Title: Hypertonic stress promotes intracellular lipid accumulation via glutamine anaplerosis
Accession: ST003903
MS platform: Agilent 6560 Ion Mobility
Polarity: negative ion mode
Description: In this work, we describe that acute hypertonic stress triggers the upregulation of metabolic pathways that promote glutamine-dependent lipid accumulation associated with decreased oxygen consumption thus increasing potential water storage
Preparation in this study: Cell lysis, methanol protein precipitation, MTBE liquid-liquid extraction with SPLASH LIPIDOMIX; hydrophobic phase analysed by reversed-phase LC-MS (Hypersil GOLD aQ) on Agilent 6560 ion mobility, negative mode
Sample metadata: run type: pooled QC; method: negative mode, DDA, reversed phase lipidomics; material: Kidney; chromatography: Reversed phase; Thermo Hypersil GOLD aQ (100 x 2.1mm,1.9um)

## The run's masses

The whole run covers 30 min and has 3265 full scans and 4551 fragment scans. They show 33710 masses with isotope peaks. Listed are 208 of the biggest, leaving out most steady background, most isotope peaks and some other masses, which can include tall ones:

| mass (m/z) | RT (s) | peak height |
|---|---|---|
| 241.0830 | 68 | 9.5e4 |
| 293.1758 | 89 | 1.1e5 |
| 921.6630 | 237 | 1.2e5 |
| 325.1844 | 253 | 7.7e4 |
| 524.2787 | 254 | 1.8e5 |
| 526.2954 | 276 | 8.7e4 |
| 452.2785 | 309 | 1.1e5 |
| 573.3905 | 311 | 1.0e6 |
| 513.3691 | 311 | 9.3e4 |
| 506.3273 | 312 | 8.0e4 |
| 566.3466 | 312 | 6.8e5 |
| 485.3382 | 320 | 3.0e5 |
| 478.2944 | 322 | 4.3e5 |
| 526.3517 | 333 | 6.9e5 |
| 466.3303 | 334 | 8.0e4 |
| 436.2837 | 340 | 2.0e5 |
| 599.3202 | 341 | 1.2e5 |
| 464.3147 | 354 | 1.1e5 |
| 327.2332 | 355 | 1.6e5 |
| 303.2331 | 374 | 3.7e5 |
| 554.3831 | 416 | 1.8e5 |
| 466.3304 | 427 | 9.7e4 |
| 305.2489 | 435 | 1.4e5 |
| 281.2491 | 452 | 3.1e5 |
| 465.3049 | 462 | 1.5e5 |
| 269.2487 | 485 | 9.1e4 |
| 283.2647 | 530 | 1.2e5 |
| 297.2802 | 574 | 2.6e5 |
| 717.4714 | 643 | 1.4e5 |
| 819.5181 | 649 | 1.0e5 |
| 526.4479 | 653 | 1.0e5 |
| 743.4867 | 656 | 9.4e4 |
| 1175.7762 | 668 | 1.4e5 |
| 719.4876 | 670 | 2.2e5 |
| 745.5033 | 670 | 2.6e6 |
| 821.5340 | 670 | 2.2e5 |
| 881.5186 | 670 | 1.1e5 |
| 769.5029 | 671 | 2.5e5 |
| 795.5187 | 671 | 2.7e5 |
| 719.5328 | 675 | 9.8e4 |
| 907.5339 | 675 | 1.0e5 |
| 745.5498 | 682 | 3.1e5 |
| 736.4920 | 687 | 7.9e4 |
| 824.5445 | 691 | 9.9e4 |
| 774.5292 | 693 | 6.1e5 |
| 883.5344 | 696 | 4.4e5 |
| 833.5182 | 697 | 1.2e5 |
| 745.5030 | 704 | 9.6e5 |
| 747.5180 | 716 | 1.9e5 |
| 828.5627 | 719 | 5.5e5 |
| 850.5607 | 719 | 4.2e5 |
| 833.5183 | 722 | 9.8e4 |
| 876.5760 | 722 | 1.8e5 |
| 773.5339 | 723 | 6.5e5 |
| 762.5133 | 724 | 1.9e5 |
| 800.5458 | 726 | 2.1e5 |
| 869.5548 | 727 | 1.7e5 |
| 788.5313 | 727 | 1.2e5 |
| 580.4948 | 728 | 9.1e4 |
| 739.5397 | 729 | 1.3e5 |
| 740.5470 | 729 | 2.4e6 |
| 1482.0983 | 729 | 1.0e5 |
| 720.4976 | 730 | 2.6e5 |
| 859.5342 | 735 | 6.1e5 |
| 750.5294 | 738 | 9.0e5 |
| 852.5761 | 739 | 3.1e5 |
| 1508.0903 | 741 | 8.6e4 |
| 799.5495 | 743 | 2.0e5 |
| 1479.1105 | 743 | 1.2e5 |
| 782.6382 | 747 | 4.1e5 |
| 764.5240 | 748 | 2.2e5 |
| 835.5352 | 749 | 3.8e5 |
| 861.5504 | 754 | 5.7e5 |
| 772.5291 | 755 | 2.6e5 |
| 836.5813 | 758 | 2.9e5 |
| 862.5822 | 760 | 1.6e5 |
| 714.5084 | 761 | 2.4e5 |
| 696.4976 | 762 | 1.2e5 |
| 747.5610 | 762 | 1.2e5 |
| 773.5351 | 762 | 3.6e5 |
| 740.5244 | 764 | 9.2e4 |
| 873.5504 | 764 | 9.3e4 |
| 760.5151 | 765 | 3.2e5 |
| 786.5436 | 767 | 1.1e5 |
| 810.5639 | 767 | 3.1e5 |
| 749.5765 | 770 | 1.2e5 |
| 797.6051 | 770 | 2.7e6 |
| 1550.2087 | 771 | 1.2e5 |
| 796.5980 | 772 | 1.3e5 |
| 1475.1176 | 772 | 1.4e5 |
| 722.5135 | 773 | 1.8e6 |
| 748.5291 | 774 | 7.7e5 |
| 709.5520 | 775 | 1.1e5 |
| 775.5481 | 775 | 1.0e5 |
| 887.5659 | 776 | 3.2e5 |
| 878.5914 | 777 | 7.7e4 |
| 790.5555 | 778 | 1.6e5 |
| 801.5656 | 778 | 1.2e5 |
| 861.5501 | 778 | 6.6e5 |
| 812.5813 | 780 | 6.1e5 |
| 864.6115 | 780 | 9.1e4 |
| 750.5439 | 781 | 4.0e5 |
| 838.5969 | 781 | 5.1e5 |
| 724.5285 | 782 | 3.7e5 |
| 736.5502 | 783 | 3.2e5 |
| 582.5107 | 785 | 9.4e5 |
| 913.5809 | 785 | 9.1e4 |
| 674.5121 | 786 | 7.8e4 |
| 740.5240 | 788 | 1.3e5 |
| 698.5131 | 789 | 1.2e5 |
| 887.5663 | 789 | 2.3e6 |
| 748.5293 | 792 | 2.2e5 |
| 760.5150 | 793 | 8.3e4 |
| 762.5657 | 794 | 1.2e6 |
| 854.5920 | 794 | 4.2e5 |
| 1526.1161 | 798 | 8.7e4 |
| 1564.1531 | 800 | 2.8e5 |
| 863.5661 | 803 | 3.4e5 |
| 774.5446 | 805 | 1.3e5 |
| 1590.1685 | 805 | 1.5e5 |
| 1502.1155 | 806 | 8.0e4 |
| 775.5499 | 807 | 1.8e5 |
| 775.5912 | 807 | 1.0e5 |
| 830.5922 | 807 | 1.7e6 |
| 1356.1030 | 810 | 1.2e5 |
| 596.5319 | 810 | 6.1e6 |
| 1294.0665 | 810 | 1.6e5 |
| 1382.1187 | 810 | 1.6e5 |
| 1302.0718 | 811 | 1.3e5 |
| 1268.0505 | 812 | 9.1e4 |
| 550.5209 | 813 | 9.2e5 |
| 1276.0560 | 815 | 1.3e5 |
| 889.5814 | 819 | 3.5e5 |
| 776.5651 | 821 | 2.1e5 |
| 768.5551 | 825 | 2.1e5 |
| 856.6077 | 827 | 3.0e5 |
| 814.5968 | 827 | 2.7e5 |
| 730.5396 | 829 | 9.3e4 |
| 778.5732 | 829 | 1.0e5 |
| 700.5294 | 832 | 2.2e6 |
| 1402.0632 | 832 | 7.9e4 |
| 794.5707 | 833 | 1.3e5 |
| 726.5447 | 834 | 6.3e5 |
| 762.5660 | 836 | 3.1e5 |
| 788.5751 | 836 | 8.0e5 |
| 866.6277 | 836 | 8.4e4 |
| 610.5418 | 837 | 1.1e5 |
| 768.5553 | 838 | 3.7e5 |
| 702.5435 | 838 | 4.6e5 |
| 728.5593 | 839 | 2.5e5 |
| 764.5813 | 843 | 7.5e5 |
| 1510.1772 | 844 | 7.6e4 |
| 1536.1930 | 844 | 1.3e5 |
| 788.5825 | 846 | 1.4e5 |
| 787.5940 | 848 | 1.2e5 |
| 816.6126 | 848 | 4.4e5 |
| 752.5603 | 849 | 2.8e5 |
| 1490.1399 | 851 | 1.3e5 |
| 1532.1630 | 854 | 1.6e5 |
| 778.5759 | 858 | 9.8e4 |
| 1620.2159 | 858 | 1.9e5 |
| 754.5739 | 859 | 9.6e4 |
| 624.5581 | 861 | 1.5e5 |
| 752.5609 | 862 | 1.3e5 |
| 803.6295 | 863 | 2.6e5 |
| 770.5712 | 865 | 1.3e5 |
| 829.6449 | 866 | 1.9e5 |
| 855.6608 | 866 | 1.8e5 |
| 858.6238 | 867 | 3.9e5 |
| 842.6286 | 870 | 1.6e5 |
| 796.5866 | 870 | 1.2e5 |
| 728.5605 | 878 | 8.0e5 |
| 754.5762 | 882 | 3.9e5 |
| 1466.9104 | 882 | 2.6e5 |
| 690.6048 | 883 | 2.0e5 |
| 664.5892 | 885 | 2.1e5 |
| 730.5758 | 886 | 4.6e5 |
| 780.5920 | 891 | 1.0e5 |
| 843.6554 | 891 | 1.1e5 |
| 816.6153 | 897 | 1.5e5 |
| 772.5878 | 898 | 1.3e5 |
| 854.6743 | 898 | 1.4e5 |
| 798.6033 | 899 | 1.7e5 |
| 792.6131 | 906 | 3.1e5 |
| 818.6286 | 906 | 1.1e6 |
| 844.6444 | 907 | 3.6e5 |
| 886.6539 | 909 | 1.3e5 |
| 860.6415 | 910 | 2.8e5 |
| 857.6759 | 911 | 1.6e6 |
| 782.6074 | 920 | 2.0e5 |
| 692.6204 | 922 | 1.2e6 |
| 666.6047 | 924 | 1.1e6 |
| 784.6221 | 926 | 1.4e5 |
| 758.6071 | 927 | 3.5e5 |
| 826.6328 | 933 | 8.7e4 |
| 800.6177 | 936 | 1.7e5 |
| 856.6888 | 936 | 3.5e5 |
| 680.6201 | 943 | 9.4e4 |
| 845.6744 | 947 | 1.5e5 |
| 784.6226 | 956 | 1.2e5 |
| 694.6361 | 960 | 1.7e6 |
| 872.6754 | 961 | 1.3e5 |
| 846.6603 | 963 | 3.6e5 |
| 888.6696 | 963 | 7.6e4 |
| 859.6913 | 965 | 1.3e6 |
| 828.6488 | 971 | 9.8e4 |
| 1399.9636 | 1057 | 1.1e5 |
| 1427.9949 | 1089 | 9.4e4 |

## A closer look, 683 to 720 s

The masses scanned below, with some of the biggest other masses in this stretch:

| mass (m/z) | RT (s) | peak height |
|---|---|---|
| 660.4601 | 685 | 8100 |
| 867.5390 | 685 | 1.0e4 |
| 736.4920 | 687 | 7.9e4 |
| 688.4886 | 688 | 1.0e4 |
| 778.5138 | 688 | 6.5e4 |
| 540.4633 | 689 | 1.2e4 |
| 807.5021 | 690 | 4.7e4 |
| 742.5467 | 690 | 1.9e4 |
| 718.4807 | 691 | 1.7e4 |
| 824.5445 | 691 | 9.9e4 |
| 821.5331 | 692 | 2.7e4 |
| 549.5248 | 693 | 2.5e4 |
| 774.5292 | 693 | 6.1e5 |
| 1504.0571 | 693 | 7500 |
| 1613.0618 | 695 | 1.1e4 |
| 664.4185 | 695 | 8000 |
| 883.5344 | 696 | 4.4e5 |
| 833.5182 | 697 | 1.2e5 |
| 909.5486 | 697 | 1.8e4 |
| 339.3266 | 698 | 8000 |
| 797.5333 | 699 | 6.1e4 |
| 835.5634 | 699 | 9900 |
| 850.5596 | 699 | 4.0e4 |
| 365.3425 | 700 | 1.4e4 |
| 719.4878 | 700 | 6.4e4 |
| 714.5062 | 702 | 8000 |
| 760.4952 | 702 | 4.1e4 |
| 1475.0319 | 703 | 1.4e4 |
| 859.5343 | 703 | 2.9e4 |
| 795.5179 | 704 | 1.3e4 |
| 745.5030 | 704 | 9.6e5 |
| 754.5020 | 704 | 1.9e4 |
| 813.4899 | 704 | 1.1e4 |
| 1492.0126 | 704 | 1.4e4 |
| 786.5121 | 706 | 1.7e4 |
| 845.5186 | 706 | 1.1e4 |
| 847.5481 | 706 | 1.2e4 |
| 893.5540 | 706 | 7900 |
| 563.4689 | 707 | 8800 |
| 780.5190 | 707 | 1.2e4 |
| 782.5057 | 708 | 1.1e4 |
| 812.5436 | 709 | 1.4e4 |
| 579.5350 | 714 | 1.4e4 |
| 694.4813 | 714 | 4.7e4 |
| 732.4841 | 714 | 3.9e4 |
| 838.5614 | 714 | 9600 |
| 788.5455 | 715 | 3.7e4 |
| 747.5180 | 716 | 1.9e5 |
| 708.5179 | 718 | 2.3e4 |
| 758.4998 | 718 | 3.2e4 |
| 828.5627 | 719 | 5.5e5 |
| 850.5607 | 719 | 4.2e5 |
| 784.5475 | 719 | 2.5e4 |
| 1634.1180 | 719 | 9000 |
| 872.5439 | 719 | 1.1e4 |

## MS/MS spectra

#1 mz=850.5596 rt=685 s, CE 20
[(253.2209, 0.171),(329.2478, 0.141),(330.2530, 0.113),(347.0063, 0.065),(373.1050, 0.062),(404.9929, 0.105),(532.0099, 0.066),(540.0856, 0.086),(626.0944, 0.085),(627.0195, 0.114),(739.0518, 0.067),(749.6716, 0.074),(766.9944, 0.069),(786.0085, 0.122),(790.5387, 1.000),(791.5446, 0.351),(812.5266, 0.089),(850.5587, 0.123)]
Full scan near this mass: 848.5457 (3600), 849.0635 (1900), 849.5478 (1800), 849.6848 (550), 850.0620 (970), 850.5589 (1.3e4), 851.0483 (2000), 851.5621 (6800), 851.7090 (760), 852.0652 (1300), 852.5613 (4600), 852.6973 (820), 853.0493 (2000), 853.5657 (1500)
Tentative composition C47H81NO10P-. Class: Glycerophospholipids.
Peak assignments:
  329.2478 C22H33O2-
  373.1050 C16H22O8P-
  790.5387 C45H77NO8P- loss of C2H4O2
  850.5587 C47H81NO10P- (precursor)

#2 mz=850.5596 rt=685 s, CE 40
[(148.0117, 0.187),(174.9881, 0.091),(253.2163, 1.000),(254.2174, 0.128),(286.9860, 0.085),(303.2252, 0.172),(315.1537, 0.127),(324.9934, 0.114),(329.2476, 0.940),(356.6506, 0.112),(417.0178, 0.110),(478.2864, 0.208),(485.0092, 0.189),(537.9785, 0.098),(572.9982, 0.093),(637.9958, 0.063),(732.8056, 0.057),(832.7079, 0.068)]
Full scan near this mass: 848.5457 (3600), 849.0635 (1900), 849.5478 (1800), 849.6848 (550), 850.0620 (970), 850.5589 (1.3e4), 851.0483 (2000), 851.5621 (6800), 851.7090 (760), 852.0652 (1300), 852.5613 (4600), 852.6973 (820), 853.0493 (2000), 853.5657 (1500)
Probably PC 38:6, C46H80NO8P, as [M+HCOO]-.
Peak assignments:
  174.9881 C5H3O7-
  253.2163 C16H29O2-
  329.2476 C22H33O2-

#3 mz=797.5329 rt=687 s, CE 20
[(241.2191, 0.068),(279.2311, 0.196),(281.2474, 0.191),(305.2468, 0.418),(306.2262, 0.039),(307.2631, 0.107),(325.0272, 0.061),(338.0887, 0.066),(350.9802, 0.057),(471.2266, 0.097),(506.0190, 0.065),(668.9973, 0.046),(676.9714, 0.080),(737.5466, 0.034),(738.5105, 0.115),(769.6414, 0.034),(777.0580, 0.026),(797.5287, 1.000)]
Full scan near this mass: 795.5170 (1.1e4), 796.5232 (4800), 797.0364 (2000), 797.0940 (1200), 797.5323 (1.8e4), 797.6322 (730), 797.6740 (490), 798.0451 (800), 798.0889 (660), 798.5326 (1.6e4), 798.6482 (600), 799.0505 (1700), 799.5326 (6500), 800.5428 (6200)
Ion formula C44H78O10P-; adduct and structure open. This scan alone may not settle the call.
Peak assignments:
  279.2311 C18H31O2-
  281.2474 C18H33O2-
  305.2468 C20H33O2-
  307.2631 C20H35O2-
  797.5287 C44H78O10P- (precursor)

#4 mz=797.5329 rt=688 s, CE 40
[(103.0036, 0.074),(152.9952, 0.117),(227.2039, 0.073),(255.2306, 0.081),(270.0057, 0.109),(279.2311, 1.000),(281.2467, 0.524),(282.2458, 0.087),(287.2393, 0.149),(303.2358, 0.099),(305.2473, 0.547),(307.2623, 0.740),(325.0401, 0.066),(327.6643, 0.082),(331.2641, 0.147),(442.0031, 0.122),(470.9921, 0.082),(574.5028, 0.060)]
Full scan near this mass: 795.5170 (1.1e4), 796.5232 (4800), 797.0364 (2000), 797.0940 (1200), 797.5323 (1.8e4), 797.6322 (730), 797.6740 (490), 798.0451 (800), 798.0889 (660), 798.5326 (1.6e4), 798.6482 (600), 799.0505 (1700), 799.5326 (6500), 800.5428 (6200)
Level 3: PG 38:4 | C44H79O10P | [M-H]-.
Peak assignments:
  103.0036 C3H3O4-
  152.9952 C3H6O5P-
  279.2311 C18H31O2-
  281.2467 C18H33O2-
  305.2473 C20H33O2-
  307.2623 C20H35O2-
  331.2641 C22H35O2-

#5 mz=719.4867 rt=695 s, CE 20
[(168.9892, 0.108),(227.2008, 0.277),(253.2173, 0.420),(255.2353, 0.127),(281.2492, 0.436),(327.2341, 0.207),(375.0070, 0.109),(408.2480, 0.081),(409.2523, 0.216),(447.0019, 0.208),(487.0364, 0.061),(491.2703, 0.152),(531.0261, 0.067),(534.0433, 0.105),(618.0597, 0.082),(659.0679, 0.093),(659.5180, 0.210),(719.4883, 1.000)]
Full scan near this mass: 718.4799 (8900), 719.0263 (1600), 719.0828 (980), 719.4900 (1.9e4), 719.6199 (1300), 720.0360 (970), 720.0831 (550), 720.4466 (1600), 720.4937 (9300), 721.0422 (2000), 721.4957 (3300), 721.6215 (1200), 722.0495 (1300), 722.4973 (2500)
Ion formula C38H72O10P-; adduct and structure open.

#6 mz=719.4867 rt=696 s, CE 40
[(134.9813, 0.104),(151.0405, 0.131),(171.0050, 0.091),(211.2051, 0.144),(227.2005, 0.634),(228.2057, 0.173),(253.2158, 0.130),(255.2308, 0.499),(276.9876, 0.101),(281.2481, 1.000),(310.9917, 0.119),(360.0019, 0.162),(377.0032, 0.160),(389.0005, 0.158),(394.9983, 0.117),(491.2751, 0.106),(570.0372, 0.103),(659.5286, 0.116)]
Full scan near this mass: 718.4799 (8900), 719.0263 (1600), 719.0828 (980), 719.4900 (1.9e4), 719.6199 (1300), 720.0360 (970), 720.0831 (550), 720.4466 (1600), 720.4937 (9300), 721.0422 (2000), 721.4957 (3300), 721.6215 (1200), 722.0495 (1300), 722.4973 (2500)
Likely formula C38H73O10P ([M-H]-, ion C38H72O10P-). This scan alone may not settle the call.
Peak assignments:
  151.0405 C8H7O3-
  171.0050 C3H8O6P-
  227.2005 C14H27O2-
  253.2158 C16H29O2-
  281.2481 C18H33O2-
  491.2751 C24H44O8P-

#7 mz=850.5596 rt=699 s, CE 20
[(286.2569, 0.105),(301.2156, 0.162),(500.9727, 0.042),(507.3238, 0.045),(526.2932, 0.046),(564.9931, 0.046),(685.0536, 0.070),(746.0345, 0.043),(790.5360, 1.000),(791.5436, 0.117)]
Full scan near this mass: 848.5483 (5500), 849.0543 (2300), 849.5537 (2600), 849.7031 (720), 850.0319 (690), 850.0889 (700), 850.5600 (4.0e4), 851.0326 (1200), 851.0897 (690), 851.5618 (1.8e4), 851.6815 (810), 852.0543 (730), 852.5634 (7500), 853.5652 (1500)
Probably PE 40:6, C45H78NO8P, as [M+CH3COO]-.
Peak assignments:
  301.2156 C20H29O2-
  507.3238 C29H48O5P-
  526.2932 C27H45NO7P-
  790.5360 C45H77NO8P- loss of C2H4O2
  791.5436 C45H78NO8P-•

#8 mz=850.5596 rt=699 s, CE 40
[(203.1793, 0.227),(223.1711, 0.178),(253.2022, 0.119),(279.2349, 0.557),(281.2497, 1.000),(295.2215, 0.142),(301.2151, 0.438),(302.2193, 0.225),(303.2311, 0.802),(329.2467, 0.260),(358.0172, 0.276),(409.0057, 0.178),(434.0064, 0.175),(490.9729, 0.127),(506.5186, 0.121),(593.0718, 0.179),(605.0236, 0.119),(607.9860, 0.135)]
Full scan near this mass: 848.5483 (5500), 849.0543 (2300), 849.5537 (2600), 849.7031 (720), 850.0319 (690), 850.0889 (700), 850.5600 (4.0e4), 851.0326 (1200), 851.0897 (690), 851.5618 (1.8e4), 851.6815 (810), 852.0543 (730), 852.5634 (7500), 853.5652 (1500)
Ion formula C47H81NO10P-; adduct and structure open. This scan alone may not settle the call.

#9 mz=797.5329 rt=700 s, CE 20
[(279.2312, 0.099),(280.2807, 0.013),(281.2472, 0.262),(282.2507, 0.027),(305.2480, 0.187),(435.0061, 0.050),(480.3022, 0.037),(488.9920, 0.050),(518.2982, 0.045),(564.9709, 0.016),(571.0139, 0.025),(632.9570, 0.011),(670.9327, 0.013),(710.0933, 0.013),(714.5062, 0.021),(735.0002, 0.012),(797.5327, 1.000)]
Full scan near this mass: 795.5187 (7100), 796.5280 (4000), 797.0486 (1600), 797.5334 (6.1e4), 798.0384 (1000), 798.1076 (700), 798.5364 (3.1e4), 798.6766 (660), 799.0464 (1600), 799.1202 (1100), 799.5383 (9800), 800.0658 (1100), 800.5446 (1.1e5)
Ion formula C44H78O10P-; adduct and structure open. Class: Glycerophospholipids.
Peak assignments:
  279.2312 C18H31O2-
  281.2472 C18H33O2-
  305.2480 C20H33O2-
  518.2982 C26H47O8P-•
  797.5327 C44H78O10P- (precursor)

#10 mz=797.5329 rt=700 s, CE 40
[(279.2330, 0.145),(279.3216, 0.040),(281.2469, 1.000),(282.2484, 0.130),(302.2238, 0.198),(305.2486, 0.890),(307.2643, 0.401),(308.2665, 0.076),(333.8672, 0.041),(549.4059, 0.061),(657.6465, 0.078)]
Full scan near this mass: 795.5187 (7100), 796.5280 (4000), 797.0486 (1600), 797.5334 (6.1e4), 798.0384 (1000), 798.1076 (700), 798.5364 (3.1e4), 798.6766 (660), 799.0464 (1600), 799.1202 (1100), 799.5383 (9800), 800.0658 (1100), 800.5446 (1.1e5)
Likely formula C44H79O10P ([M-H]-, ion C44H78O10P-). Class: Glycerophospholipids.
Peak assignments:
  279.2330 C18H31O2-
  281.2469 C18H33O2-
  302.2238 C20H30O2-•
  305.2486 C20H33O2-
  307.2643 C20H35O2-
  549.4059 C33H58O4P-

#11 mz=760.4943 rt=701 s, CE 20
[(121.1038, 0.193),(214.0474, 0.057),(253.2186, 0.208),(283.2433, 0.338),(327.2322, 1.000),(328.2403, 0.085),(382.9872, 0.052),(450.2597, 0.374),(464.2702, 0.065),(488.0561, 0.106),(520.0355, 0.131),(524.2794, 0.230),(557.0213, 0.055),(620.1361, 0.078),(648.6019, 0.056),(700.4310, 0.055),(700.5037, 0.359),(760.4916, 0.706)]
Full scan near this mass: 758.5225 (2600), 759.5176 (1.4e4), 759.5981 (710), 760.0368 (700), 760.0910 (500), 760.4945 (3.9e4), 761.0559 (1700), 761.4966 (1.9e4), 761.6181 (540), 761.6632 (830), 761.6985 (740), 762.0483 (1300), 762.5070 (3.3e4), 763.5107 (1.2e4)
Likely formula C43H72NO8P ([M-H]-, ion C43H71NO8P-). Class: Glycerophospholipids.
Peak assignments:
  214.0474 C5H13NO6P-
  283.2433 C21H31-
  327.2322 C22H31O2-
  450.2597 C21H41NO7P-
  700.4310 C40H63NO7P- loss of C3H8O
  760.4916 C43H71NO8P- (precursor)

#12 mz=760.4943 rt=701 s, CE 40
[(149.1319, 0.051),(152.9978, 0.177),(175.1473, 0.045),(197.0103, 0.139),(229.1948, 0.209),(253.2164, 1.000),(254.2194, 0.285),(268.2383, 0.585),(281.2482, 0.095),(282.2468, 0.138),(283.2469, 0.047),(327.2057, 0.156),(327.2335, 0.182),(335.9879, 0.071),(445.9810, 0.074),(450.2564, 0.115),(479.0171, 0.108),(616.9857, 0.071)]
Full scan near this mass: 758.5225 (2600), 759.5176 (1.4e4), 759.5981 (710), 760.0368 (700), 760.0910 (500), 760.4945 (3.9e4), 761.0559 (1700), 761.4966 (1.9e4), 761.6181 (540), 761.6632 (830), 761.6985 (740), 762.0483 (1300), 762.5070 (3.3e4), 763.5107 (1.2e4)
Likely formula C43H72NO8P ([M-H]-, ion C43H71NO8P-). Class: Glycerophospholipids.
Peak assignments:
  229.1948 C17H25-
  253.2164 C16H29O2-
  281.2482 C18H33O2-

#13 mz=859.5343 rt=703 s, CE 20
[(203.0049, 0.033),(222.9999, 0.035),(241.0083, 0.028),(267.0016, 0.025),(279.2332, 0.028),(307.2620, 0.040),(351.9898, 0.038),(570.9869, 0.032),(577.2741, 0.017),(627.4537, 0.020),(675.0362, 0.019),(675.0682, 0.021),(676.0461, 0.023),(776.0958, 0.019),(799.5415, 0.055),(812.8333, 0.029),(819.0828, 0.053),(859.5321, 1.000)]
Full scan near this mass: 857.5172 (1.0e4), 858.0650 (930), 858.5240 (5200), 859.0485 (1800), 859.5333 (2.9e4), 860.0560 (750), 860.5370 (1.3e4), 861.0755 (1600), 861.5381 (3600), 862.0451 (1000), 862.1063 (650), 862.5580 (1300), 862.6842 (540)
Tentative composition C45H80O13P-.

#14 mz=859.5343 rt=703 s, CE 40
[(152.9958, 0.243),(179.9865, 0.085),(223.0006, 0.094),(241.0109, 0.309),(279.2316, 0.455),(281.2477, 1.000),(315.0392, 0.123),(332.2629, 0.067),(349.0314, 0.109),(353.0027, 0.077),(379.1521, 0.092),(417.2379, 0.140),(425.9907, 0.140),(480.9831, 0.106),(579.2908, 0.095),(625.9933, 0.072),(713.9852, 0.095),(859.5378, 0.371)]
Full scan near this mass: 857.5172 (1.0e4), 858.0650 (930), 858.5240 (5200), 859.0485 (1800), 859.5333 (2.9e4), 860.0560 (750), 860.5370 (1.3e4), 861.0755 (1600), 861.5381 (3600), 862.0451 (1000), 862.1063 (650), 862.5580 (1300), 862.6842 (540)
[M-H]- of PI 18:1_18:2, C45H81O13P (rule-based lipid annotation).
Peak assignments:
  152.9958 C3H6O5P-
  223.0006 C6H8O7P-
  241.0109 C6H10O8P-
  279.2316 C18H31O2-
  281.2477 C18H33O2-
  349.0314 C12H14O10P-
  379.1521 C16H28O8P-
  579.2908 C27H48O11P-
  859.5378 C45H80O13P- (precursor)

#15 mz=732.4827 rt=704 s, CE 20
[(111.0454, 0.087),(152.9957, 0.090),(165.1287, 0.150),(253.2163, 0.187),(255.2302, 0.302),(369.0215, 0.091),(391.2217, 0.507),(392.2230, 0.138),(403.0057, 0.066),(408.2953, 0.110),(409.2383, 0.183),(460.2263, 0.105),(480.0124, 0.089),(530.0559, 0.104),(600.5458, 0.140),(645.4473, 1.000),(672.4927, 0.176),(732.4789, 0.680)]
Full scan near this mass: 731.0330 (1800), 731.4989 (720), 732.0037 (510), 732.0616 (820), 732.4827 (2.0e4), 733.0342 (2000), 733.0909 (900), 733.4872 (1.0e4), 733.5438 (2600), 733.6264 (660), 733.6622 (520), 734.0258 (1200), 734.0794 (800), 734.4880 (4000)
Ion formula C38H71NO10P-; adduct and structure open.
Peak assignments:
  111.0454 C6H7O2-
  152.9957 C3H6O5P-
  165.1287 C11H17O-
  253.2163 C16H29O2-
  408.2953 C20H42NO7-
  409.2383 C22H36NO4P-•
  645.4473 C35H66O8P- loss of C3H5NO2
  732.4789 C38H71NO10P- (precursor)

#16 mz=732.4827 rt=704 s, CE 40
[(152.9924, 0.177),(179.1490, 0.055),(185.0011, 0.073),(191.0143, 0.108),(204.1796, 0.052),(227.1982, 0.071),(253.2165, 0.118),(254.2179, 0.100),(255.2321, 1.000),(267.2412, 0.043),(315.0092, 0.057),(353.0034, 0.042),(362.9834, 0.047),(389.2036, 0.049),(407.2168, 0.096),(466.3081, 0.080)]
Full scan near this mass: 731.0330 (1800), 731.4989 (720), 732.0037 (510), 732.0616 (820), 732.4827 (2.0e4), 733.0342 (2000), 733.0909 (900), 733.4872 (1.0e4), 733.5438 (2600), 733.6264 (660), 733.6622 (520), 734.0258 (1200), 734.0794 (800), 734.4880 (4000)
Ion formula C38H71NO10P-; adduct and structure open. Class: Glycerophospholipids.
Peak assignments:
  185.0011 C7H6O4P-
  253.2165 C16H29O2-
  255.2321 C16H31O2-
  466.3081 C26H45NO4P-

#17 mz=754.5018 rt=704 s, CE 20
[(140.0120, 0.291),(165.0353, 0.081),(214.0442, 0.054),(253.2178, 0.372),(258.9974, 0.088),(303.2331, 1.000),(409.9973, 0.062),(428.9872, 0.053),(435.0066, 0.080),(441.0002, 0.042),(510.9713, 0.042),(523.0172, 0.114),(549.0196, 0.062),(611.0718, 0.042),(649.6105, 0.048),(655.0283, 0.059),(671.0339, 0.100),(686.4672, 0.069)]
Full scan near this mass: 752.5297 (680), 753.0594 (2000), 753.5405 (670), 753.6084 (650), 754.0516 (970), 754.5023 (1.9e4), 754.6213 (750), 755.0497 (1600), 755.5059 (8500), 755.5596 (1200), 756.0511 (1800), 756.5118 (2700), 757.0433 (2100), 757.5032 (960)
Tentatively the lipid PS O-35:4 (C41H74NO9P, [M-H]-).
Peak assignments:
  140.0120 C2H7NO4P-
  303.2331 C20H31O2-

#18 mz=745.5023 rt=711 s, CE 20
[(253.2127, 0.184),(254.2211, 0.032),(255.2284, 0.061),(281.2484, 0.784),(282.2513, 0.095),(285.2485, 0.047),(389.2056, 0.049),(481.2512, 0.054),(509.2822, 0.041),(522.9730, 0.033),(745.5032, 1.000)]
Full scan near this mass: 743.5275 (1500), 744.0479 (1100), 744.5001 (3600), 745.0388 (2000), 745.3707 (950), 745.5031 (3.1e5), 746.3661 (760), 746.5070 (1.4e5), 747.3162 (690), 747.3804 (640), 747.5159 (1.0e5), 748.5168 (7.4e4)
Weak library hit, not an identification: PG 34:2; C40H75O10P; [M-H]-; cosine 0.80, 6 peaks. No formula scored well.

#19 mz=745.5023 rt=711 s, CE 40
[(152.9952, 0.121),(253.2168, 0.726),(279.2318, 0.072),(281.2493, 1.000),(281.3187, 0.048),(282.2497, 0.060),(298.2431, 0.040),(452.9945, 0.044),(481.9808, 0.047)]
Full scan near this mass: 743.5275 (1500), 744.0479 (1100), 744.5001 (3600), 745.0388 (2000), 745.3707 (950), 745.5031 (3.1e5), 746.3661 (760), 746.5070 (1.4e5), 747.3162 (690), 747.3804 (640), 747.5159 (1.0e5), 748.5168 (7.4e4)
phosphatidylglycerol (or its isomer BMP); PG 16:1_18:1; C40H75O10P; [M-H]-.
Peak assignments:
  152.9952 C3H6O5P-
  253.2168 C16H29O2-
  279.2318 C18H31O2-

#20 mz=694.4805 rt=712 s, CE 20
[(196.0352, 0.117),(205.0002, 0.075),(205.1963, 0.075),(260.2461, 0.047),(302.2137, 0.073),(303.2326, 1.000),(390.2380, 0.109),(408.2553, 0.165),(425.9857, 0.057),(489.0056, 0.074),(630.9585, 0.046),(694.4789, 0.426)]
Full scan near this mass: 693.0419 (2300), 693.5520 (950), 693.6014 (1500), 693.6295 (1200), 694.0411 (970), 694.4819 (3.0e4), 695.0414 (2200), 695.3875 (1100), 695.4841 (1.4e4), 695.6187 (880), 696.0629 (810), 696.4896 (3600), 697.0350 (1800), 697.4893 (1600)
Probably PE O-34:5, C39H70NO7P, as [M-H]-.
Peak assignments:
  205.1963 C15H25-
  303.2326 C20H31O2-
  694.4789 C39H69NO7P- (precursor)

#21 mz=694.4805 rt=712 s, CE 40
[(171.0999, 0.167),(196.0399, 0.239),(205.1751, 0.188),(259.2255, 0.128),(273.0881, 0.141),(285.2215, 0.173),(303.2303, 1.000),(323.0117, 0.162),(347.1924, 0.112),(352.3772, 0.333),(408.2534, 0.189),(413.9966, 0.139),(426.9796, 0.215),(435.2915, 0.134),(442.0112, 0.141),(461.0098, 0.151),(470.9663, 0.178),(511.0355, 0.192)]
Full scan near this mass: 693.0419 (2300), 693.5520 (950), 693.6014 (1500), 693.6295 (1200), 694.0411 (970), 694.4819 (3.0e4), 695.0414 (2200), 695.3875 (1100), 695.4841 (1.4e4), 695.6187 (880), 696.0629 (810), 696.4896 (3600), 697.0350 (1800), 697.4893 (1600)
Tentative composition C39H69NO7P-. This scan alone may not settle the call.

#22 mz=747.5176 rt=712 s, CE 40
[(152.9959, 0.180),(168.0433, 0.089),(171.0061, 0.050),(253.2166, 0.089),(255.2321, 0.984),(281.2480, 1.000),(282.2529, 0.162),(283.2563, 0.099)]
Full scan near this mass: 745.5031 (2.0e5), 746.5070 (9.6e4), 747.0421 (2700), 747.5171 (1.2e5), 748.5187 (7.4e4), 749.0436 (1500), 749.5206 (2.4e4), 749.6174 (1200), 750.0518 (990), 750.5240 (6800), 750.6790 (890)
Level 3: PG 16:0_18:1 | C40H77O10P | [M-H]-. Double-bond positions are not determined.
Peak assignments:
  152.9959 C3H6O5P-
  171.0061 C3H8O6P-
  253.2166 C16H29O2-
  255.2321 C16H31O2-
  281.2480 C18H33O2-

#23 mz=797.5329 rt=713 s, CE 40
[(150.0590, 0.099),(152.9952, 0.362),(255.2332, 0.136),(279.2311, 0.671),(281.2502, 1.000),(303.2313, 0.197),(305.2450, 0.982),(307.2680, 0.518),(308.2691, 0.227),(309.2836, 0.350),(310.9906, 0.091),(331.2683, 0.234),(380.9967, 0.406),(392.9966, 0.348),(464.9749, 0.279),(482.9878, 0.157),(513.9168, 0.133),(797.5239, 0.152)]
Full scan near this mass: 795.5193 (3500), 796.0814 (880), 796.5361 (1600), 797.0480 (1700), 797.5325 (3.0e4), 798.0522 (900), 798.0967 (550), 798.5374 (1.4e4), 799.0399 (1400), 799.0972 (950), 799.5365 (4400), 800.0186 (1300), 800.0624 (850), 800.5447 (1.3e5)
Ion formula C44H78O10P-; adduct and structure open. This scan alone may not settle the call.

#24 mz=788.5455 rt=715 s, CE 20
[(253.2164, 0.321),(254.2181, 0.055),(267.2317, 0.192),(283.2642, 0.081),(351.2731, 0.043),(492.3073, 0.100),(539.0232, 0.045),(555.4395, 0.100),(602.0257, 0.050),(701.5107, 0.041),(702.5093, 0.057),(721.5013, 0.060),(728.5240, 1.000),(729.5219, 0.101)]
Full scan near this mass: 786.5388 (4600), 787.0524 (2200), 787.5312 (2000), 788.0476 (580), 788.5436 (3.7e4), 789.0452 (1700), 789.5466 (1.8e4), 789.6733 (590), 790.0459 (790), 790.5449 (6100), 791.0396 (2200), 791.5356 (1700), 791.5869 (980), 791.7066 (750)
PC 16:1_17:1, C41H78NO8P, [M+HCOO]-; phosphatidylcholine by its class-specific fragments. Chain lengths come from the fragments; sn-positions and double-bond positions are open.
Peak assignments:
  253.2164 C16H29O2-
  267.2317 C17H31O2-
  283.2642 C18H35O2-
  351.2731 C18H39O6-
  492.3073 C24H47NO7P-
  555.4395 C29H64O7P-
  701.5107 C39H74O8P- loss of C3H5NO2
  721.5013 C38H74O10P- loss of C4H5N
  728.5240 C40H75NO8P- loss of C2H4O2

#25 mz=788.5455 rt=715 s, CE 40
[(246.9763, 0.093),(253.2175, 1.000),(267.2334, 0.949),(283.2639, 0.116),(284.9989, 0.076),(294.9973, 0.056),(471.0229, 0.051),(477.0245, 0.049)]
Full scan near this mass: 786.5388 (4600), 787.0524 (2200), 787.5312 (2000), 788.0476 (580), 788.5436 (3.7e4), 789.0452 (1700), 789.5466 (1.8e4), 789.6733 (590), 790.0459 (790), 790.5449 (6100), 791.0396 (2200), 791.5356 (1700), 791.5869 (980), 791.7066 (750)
Likely formula C41H78NO8P ([M+HCOO]-, ion C42H79NO10P-).
Peak assignments:
  253.2175 C16H29O2-
  283.2639 C18H35O2-

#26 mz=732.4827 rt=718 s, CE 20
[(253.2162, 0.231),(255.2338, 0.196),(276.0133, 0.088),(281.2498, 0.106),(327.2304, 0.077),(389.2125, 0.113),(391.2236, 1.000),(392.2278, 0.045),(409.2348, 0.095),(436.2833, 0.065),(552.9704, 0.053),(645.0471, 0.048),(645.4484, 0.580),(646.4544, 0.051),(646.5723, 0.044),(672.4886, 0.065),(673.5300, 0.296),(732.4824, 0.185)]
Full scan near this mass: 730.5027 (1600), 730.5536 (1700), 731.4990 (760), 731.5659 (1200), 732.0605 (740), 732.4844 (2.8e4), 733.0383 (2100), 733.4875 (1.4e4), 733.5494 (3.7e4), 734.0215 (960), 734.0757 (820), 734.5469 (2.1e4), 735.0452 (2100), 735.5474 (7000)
Lipid: PS 16:0_16:1 (C38H72NO10P, [M-H]-).
Peak assignments:
  253.2162 C16H29O2-
  327.2304 C15H36O5P-
  391.2236 C19H36O6P-
  409.2348 C19H38O7P-
  436.2833 C21H43NO6P-
  645.4484 C35H66O8P- loss of C3H5NO2
  732.4824 C38H71NO10P- (precursor)

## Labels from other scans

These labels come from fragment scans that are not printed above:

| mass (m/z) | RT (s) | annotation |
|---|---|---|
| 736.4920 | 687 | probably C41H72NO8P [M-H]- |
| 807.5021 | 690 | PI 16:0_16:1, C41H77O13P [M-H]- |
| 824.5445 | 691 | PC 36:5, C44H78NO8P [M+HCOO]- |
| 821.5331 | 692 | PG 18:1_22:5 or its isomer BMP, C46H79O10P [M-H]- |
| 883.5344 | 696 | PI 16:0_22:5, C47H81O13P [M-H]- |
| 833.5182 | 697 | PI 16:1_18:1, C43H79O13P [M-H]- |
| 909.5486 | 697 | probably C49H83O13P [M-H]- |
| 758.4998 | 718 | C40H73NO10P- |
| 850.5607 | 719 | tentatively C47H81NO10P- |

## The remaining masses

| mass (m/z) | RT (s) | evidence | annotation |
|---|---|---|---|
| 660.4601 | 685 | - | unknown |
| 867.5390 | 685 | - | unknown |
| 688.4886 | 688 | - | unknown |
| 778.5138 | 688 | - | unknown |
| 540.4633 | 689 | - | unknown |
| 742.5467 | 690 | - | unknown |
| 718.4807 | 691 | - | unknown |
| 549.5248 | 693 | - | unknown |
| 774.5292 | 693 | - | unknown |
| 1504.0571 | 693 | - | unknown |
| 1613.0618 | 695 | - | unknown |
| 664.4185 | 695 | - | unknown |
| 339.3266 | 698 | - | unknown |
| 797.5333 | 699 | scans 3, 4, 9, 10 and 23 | PG 38:4 or its isomer BMP, C44H79O10P [M-H]- |
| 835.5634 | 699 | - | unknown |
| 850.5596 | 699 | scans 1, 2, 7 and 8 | likely PC 38:6, C46H80NO8P [M+HCOO]- |
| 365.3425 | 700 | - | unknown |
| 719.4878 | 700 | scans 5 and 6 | probably C38H73O10P [M-H]- |
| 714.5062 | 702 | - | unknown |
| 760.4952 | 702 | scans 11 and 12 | probably C43H72NO8P [M-H]- |
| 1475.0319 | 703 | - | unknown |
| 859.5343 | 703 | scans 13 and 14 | PI 18:1_18:2, C45H81O13P [M-H]- |
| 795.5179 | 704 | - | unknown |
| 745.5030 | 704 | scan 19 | PG 16:1_18:1 or its isomer BMP, C40H75O10P [M-H]- |
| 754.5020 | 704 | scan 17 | tentatively PS O-35:4, C41H74NO9P [M-H]- |
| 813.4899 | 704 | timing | probably [M-H+HCOONa]- of the molecule that gives 745.5030 (PG 16:1_18:1 or its isomer BMP) |
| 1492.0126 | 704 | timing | probably [2M-H]- of the molecule that gives 745.5030 (PG 16:1_18:1 or its isomer BMP) |
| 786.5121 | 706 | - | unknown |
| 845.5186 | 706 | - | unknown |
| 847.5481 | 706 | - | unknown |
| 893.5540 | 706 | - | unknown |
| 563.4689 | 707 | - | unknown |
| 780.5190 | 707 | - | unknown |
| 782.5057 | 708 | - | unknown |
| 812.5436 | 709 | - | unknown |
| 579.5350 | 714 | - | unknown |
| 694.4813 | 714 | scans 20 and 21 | likely PE O-34:5, C39H70NO7P [M-H]- |
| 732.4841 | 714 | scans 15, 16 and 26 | PS 16:0_16:1, C38H72NO10P [M-H]- |
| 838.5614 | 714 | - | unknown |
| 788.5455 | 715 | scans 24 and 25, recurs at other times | PC 16:1_17:1, C41H78NO8P [M+HCOO]- (perhaps background, or a peak's tail) |
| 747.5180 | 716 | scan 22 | PG 16:0_18:1 or its isomer BMP, C40H77O10P [M-H]- |
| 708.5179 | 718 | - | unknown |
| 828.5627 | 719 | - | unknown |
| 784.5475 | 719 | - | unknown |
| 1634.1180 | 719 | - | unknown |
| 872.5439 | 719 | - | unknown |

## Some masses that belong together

- At 704 s, 3 masses probably come from one molecule, PG 16:1_18:1 or its isomer BMP (C40H75O10P): 745.5030 [M-H]-, 813.4899 [M-H+HCOONa]- and 1492.0126 [2M-H]-.